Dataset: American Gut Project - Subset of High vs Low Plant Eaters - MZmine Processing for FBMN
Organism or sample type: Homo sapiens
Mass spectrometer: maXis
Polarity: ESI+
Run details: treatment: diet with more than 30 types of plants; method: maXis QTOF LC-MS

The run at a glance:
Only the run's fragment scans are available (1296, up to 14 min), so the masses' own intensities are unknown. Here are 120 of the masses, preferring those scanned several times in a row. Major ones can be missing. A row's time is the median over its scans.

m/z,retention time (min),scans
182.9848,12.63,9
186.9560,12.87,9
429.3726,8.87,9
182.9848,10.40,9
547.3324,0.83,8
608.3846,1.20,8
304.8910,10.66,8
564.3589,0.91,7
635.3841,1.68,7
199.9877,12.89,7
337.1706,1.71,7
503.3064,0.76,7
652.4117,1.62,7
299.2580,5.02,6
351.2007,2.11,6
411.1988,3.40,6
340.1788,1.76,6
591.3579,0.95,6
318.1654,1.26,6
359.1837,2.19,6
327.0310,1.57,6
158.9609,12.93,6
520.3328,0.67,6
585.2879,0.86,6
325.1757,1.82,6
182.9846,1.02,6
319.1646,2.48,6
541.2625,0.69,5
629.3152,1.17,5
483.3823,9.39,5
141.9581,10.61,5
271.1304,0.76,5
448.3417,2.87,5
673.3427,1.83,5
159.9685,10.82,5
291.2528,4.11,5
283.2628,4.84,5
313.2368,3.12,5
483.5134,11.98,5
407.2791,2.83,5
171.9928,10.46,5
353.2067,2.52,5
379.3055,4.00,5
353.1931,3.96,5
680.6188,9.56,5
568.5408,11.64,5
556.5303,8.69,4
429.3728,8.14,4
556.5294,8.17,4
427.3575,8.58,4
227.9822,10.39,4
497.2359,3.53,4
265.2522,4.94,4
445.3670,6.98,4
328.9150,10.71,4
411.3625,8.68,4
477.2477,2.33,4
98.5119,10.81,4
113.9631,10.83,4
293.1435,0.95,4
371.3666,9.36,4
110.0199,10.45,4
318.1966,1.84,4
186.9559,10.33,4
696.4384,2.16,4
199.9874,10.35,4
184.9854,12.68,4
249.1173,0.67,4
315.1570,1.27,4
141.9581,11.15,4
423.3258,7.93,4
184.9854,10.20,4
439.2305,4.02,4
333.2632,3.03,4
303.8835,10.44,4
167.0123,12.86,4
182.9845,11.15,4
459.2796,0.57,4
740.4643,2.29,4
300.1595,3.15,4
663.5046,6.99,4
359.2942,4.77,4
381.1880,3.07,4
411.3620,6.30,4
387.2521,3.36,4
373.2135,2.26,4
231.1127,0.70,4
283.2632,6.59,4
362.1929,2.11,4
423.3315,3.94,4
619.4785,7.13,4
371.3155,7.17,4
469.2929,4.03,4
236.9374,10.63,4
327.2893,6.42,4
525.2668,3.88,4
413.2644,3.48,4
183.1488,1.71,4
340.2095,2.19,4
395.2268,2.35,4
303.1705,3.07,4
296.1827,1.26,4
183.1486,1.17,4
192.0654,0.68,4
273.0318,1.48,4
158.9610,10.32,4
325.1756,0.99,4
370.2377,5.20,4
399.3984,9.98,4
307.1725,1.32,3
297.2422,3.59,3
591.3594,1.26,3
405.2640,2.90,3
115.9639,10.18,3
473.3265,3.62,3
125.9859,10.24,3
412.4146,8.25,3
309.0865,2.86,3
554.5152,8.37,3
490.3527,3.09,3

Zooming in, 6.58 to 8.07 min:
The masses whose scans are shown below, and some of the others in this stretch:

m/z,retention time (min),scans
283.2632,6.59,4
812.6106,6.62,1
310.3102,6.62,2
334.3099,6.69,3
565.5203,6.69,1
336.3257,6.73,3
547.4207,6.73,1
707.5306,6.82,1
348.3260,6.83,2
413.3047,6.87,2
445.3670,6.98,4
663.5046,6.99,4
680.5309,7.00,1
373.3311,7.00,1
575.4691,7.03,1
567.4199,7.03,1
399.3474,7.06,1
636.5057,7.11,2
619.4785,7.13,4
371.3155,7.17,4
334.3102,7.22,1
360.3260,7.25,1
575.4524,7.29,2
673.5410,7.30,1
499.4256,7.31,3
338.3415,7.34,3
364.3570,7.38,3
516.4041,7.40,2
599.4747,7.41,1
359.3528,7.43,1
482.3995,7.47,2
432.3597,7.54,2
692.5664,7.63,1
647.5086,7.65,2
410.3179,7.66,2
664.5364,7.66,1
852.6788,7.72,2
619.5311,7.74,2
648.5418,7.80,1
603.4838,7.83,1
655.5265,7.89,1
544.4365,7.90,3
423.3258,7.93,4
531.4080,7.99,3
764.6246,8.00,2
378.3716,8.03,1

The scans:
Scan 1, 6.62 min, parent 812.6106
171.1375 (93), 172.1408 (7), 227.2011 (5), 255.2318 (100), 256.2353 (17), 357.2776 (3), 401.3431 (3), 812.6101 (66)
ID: C42H86NO13+; most likely C42H82O13 as [M+NH4]+. No structure assigned. Estimated probability 0.88.
Chance of each structure for C42H82O13 [M+NH4]+: CCCCCCCCCCCC(=O)OCCOCCOCCOCCOCCOCCOCCOCCOCCOCCOC(=O)CCCCCCCCC (0.32); CCCCCCCCCCCCCC(=O)OCCOCCOCCOCCOCCOCCOCCOCCOCCOCCOC(=O)CCCCCCC (in silico) (0.09); not listed (0.59)
Annotated peaks: 171.1375: C10H19O2+; 255.2318: C16H31O2+; 812.6101: precursor

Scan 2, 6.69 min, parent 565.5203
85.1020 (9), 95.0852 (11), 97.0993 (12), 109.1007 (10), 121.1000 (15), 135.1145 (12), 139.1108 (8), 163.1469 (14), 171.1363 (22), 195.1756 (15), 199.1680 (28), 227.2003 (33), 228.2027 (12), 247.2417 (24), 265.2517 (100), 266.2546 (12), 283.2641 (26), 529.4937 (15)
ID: Best ion formula, uncertain: C36H69O4+. Estimated probability 0.90. Likely class: Fatty Acyls.
Annotated peaks: 95.0852: C7H11+; 109.1007: C8H13+; 121.1000: C9H13+; 139.1108: C9H15O+; 163.1469: C12H19+; 199.1680: C12H23O2+; 227.2003: C14H27O2+; 247.2417: C18H31+; 265.2517: C18H33O+

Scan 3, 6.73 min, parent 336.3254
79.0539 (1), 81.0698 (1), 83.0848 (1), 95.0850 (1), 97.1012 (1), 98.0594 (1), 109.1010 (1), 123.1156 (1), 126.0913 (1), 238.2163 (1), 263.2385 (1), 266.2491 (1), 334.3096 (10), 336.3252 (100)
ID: Ion formula C22H42NO+; adduct and structure open.

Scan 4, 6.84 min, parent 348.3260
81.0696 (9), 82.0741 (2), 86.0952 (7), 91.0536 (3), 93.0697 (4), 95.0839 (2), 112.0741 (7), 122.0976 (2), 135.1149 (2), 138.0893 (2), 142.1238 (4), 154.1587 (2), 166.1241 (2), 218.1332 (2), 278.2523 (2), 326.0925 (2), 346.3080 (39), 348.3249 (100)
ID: Best ion formula, uncertain: C23H42NO+.

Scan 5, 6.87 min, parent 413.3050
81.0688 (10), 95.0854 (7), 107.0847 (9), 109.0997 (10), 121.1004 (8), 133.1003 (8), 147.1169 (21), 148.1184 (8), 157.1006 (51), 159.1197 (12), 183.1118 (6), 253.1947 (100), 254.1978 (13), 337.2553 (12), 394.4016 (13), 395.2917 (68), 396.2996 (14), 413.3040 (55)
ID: Ion formula C27H41O3+; adduct and structure open. Estimated probability 1.00.
Annotated peaks: 81.0688: C6H9+; 95.0854: C7H11+; 107.0847: C8H11+; 121.1004: C9H13+; 133.1003: C10H13+; 147.1169: C11H15+; 157.1006: C12H13+; 253.1947: C19H25+ (C8H16O3 lost); 395.2917: C27H39O2+ (H2O lost); 396.2996: C27H40O2+•; 413.3040: precursor

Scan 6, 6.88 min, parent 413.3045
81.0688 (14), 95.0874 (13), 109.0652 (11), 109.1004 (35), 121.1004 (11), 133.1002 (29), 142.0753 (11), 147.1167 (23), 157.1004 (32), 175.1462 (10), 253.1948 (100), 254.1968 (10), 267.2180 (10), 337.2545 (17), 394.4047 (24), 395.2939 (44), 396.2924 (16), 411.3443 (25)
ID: Ion formula C27H41O3+; adduct and structure open. Estimated probability 0.99. Likely class: Steroids and steroid derivatives.
Annotated peaks: 81.0688: C6H9+; 109.0652: C7H9O+; 109.1004: C8H13+; 121.1004: C9H13+; 133.1002: C10H13+; 147.1167: C11H15+; 157.1004: C12H13+; 253.1948: C19H25+ (C8H16O3 lost); 395.2939: C27H39O2+ (H2O lost)

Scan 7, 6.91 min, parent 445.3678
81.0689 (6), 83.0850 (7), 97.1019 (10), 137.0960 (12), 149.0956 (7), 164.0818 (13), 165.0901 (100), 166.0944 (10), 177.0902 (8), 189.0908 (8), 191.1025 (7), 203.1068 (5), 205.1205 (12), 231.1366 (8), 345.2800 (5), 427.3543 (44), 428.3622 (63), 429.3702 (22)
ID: Ion formula C29H49O3+; adduct and structure open. Estimated probability 1.00. Likely class: Prenol lipids.
Annotated peaks: 81.0689: C6H9+; 83.0850: C6H11+; 137.0960: C9H13O+; 149.0956: C10H13O+; 164.0818: C10H12O2+•; 165.0901: C10H13O2+; 177.0902: C11H13O2+; 189.0908: C12H13O2+; 203.1068: C13H15O2+; 231.1366: C15H19O2+; 427.3543: C29H47O2+ (H2O lost); 428.3622: C29H48O2+•

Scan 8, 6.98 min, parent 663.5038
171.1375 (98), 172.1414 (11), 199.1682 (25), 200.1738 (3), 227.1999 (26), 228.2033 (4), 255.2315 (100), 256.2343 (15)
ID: Ion formula C36H71O10+; adduct and structure open. This ion alone may not settle the call. Estimated probability 0.95.
Annotated peaks: 171.1375: C10H19O2+; 199.1682: C12H23O2+; 227.1999: C14H27O2+; 255.2315: C16H31O2+

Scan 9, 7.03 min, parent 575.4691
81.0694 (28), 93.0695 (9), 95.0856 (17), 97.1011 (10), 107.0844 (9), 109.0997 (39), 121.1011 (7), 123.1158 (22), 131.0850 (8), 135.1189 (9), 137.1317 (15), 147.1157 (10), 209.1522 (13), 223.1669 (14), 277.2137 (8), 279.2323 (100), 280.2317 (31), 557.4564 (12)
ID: Best ion formula, uncertain: C36H63O5+.

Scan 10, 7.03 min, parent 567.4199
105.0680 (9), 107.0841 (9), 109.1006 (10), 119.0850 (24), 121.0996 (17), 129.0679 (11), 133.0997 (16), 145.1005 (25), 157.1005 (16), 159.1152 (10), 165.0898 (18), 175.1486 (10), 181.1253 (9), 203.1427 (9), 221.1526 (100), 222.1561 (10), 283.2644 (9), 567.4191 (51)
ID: C40H55O2+; most likely C40H54O2 as [M+H]+. No structure assigned. Estimated probability 0.77. Likely class: Prenol lipids.
Chance of each structure for C40H54O2 [M+H]+: Diatoxanthin, CC(C#CC1=C(C)CC(O)CC1(C)C)=CC=CC(C)=CC=CC=C(C)C=CC=C(C)C=CC1=C(C)CC(O)CC1(C)C (0.07); CC(C#CC1=C(C)CCCC1(C)C)=CC=CC(C)=CC=CC=C(C)C=CC=C(C)C=CC12OC(CC1(C)C)CC2(C)O (in silico) (0.03); not listed (0.90)
Annotated peaks: 109.1006: C8H13+; 119.0850: C9H11+; 145.1005: C11H13+; 157.1005: C12H13+; 165.0898: C10H13O2+; 203.1427: C14H19O+; 221.1526: C14H21O2+; 567.4191: precursor

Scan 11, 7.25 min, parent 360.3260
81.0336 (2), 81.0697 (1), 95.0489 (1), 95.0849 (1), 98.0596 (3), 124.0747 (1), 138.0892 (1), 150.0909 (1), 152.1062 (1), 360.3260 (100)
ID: Likely the lipid FA 20:3 amide of pyrrolidine (C24H41NO, [M+H]+). Estimated probability 0.77.
Annotated peaks: 81.0336: C5H5O+; 81.0697: C6H9+; 95.0489: C6H7O+; 95.0849: C7H11+; 98.0596: C5H8NO+; 124.0747: C7H10NO+; 150.0909: C9H12NO+; 152.1062: C9H14NO+; 360.3260: precursor

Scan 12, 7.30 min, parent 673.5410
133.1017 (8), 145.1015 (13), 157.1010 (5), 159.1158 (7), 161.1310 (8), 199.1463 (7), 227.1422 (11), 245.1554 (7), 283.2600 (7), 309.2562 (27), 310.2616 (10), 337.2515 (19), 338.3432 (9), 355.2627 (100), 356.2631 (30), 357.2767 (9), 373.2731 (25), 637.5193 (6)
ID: C42H73O6+; most likely C42H72O6 as [M+H]+. No structure assigned. Estimated probability 0.92. Likely class: Steroids and steroid derivatives.
Chance of each structure for C42H72O6 [M+H]+: CCCCCCC(O)CCCCCCCCCCC(=O)OC1CCC2(C)C(CCC3C2CC(=O)C2(C)C(C(C)CCC(=O)O)CCC32)C1 (in silico) (0.09); CCCCCCCCC=CCCCCCCCC(=O)OC1CCC2(C)C(C1)CC(O)C1C2CC(O)C2(C)C(C(C)CCC(=O)O)CCC12 (0.07); not listed (0.84)
Annotated peaks: 133.1017: C10H13+; 145.1015: C11H13+; 157.1010: C12H13+; 159.1158: C12H15+; 161.1310: C12H17+; 227.1422: C16H19O+; 309.2562: C23H33+; 337.2515: C24H33O+; 355.2627: C24H35O2+; 357.2767: C24H37O2+; 373.2731: C24H37O3+; 637.5193: C42H69O4+ (2 H2O lost)

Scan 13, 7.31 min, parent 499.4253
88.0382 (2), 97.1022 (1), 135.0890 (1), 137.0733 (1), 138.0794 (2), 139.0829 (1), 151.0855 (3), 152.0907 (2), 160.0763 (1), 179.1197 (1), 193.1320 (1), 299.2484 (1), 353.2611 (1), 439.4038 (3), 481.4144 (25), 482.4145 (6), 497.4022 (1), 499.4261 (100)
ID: Neutral losses: H2O to 481.4144, C2H4O2 to 439.4038. Candidate ion formulas, none certain: C32H55N2O2+ 0.87. The first would be C32H54N2O2 as [M+H]+. Assuming C32H55N2O2+: assigned product ions: 481.4144 C32H53N2O+, 439.4038 C30H51N2+, 193.1320 C11H17N2O+, 151.0855 C8H11N2O+, 88.0382 C3H6NO2+. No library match.

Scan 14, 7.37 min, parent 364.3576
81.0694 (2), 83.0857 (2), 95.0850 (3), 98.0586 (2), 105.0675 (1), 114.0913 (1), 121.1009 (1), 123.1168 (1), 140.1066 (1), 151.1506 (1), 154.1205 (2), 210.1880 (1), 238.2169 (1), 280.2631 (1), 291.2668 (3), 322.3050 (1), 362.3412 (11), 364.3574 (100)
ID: Best ion formula, uncertain: C24H46NO+.

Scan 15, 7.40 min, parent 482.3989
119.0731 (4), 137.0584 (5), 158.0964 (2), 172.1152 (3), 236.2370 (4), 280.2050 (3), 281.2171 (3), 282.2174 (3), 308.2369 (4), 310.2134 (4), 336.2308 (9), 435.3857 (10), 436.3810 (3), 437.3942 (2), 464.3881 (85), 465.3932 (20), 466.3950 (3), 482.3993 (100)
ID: Ion formula C32H52NO2+; adduct and structure open. This ion alone may not settle the call. Estimated probability 0.91.
Annotated peaks: 137.0584: C8H9O2+; 236.2370: C16H30N+; 280.2050: C20H26N+; 308.2369: C22H30N+ (C10H22O2 lost); 435.3857: C31H49N+•; 464.3881: C32H50NO+ (H2O lost); 482.3993: precursor

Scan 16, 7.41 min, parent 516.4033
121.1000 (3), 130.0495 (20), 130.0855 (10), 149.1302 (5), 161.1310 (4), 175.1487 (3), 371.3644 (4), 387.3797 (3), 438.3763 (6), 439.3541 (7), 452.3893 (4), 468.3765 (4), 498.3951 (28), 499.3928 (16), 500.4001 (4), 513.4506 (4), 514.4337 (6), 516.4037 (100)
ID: Best ion formula, uncertain: C32H54NO4+.

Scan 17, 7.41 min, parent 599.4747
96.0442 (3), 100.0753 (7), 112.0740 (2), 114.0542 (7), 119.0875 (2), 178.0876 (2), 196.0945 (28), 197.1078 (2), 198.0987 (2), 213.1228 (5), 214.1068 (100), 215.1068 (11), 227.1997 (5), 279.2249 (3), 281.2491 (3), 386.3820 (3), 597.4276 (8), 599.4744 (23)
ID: Fragments with one fitting formula: 114.0542 C5H8NO2+, 100.0753 C5H10NO+. Formula: undetermined. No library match.

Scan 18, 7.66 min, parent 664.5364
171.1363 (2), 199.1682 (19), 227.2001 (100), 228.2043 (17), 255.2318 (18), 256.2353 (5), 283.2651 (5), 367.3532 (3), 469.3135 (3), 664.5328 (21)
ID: C36H74NO9+; most likely C36H70O9 as [M+NH4]+. No structure assigned. Estimated probability 0.92.
Annotated peaks: 199.1682: C12H23O2+; 227.2001: C14H27O2+; 255.2318: C16H31O2+; 664.5328: precursor

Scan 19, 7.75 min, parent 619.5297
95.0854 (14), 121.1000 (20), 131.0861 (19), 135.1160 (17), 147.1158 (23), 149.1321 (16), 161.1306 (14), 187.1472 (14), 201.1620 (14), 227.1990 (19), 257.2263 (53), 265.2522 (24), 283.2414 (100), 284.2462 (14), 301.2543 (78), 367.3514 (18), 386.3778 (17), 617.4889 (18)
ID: Fragments with one fitting formula: 149.1321 C11H17+, 147.1158 C11H15+, 135.1160 C10H15+, 95.0854 C7H11+. Formula: undetermined. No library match.

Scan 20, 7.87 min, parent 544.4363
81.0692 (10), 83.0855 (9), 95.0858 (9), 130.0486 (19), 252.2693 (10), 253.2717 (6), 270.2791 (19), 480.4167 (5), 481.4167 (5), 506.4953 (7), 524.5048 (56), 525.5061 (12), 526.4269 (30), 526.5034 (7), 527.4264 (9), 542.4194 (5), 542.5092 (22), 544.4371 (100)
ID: Best ion formula, uncertain: C34H58NO4+. A better scan would help confirm this.

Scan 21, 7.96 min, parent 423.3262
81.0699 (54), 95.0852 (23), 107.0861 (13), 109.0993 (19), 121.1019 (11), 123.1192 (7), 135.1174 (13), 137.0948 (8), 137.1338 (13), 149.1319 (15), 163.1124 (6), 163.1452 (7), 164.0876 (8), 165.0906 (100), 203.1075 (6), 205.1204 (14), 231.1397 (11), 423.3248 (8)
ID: C29H43O2+; most likely C29H44O3 as [M+H-H2O]+. No structure assigned. A better scan would help confirm this. Estimated probability 0.82.
Chance of each structure: Vatiquinone, CC(C)=CCCC(C)=CCCC(C)=CCCC(C)(O)CCC1=C(C)C(=O)C(C)=C(C)C1=O as [M+H-H2O]+ (0.38); C=CC1CC(=O)C(CC=C(C)CCC=C(C)CCC=C(C)CCC=C(C)C)=C(C)C1=O as [M+H]+ (0.03); not listed (0.59)
Annotated peaks: 81.0699: C6H9+; 95.0852: C7H11+; 107.0861: C8H11+; 137.0948: C9H13O+; 149.1319: C11H17+; 165.0906: C10H13O2+; 423.3248: precursor

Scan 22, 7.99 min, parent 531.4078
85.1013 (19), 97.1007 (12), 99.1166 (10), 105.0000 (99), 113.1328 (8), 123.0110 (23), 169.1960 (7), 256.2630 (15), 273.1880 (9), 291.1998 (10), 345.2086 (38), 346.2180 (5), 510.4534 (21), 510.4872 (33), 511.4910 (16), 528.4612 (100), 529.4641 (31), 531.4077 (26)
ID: Ion formula C30H59O5S+; adduct and structure open.

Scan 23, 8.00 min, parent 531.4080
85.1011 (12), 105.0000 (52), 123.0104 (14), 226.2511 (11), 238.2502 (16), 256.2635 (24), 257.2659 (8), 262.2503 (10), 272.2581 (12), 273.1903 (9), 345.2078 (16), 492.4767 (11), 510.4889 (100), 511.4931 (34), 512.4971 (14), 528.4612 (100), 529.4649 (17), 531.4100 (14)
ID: Best ion formula, uncertain: C30H59O5S+. Some main peaks are unassigned, so the spectrum may be mixed.

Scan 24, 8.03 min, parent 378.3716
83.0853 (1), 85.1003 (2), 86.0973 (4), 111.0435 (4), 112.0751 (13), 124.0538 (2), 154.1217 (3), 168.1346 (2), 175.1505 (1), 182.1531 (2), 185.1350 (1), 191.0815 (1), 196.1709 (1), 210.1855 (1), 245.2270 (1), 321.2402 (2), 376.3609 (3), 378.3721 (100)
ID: Fragments with one fitting formula: 112.0751 C6H10NO+, 111.0435 C6H7O2+, 85.1003 C6H13+, 83.0853 C6H11+. Formula: undetermined. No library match.

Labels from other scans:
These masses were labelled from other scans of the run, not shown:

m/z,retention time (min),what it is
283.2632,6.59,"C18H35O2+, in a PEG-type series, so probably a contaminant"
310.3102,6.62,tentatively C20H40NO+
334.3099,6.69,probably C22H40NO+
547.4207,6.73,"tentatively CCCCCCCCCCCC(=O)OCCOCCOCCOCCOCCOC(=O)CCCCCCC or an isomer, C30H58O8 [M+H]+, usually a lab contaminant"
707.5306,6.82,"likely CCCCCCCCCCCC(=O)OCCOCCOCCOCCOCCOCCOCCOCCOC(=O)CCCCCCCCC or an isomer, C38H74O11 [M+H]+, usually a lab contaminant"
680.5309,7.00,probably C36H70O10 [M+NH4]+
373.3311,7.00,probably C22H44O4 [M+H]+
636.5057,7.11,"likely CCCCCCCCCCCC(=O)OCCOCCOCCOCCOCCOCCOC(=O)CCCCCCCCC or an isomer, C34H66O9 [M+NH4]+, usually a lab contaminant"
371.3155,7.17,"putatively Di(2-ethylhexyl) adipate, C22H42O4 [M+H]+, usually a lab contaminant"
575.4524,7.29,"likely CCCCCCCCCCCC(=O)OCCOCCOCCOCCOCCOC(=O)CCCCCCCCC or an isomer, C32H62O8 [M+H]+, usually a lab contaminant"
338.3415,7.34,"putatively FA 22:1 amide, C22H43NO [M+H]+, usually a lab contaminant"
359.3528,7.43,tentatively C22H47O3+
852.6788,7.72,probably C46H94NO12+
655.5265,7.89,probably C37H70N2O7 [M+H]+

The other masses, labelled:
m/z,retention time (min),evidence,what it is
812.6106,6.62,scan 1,probably C42H82O13 [M+NH4]+
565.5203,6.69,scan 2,tentatively C36H69O4+
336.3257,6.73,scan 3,probably C22H42NO+
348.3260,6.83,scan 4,tentatively C23H42NO+
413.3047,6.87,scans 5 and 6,C27H41O3+
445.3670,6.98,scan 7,C29H49O3+
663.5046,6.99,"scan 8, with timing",probably [M+H]+ of the molecule that gives 680.5309 (C36H70O10)
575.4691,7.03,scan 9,tentatively C36H63O5+
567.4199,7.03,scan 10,probably C40H54O2 [M+H]+
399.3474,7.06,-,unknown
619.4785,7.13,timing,"probably [M+H]+ of the molecule that gives 636.5057 (C34H66O9), usually a lab contaminant"
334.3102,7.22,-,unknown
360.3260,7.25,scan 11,"likely FA 20:3 amide of pyrrolidine, C24H41NO [M+H]+"
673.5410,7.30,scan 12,probably C42H72O6 [M+H]+
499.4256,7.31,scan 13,unknown
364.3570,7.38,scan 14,tentatively C24H46NO+
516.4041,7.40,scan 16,tentatively C32H54NO4+
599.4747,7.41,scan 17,unknown
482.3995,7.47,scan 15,probably C32H52NO2+
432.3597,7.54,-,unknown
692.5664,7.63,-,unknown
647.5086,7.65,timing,probably [M+H]+ of the molecule that gives 664.5364 (C36H70O9)
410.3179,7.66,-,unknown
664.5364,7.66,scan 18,probably C36H70O9 [M+NH4]+
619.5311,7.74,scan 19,unknown
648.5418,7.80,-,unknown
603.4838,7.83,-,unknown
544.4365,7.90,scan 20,tentatively C34H58NO4+
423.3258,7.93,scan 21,probably C29H44O3 [M+H-H2O]+
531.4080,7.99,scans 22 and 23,probably C30H59O5S+
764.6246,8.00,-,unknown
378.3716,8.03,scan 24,unknown

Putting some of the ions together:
- At 7.00 min, 2 masses probably come from one molecule, C36H70O10: 680.5309 [M+NH4]+ and 663.5046 [M+H]+.
- At 7.11 min, 2 masses probably come from one molecule, likely CCCCCCCCCCCC(=O)OCCOCCOCCOCCOCCOCCOC(=O)CCCCCCCCC or an isomer (C34H66O9), usually a lab contaminant: 636.5057 [M+NH4]+ and 619.4785 [M+H]+.
- At 7.66 min, 2 masses probably come from one molecule, C36H70O9: 664.5364 [M+NH4]+ and 647.5086 [M+H]+.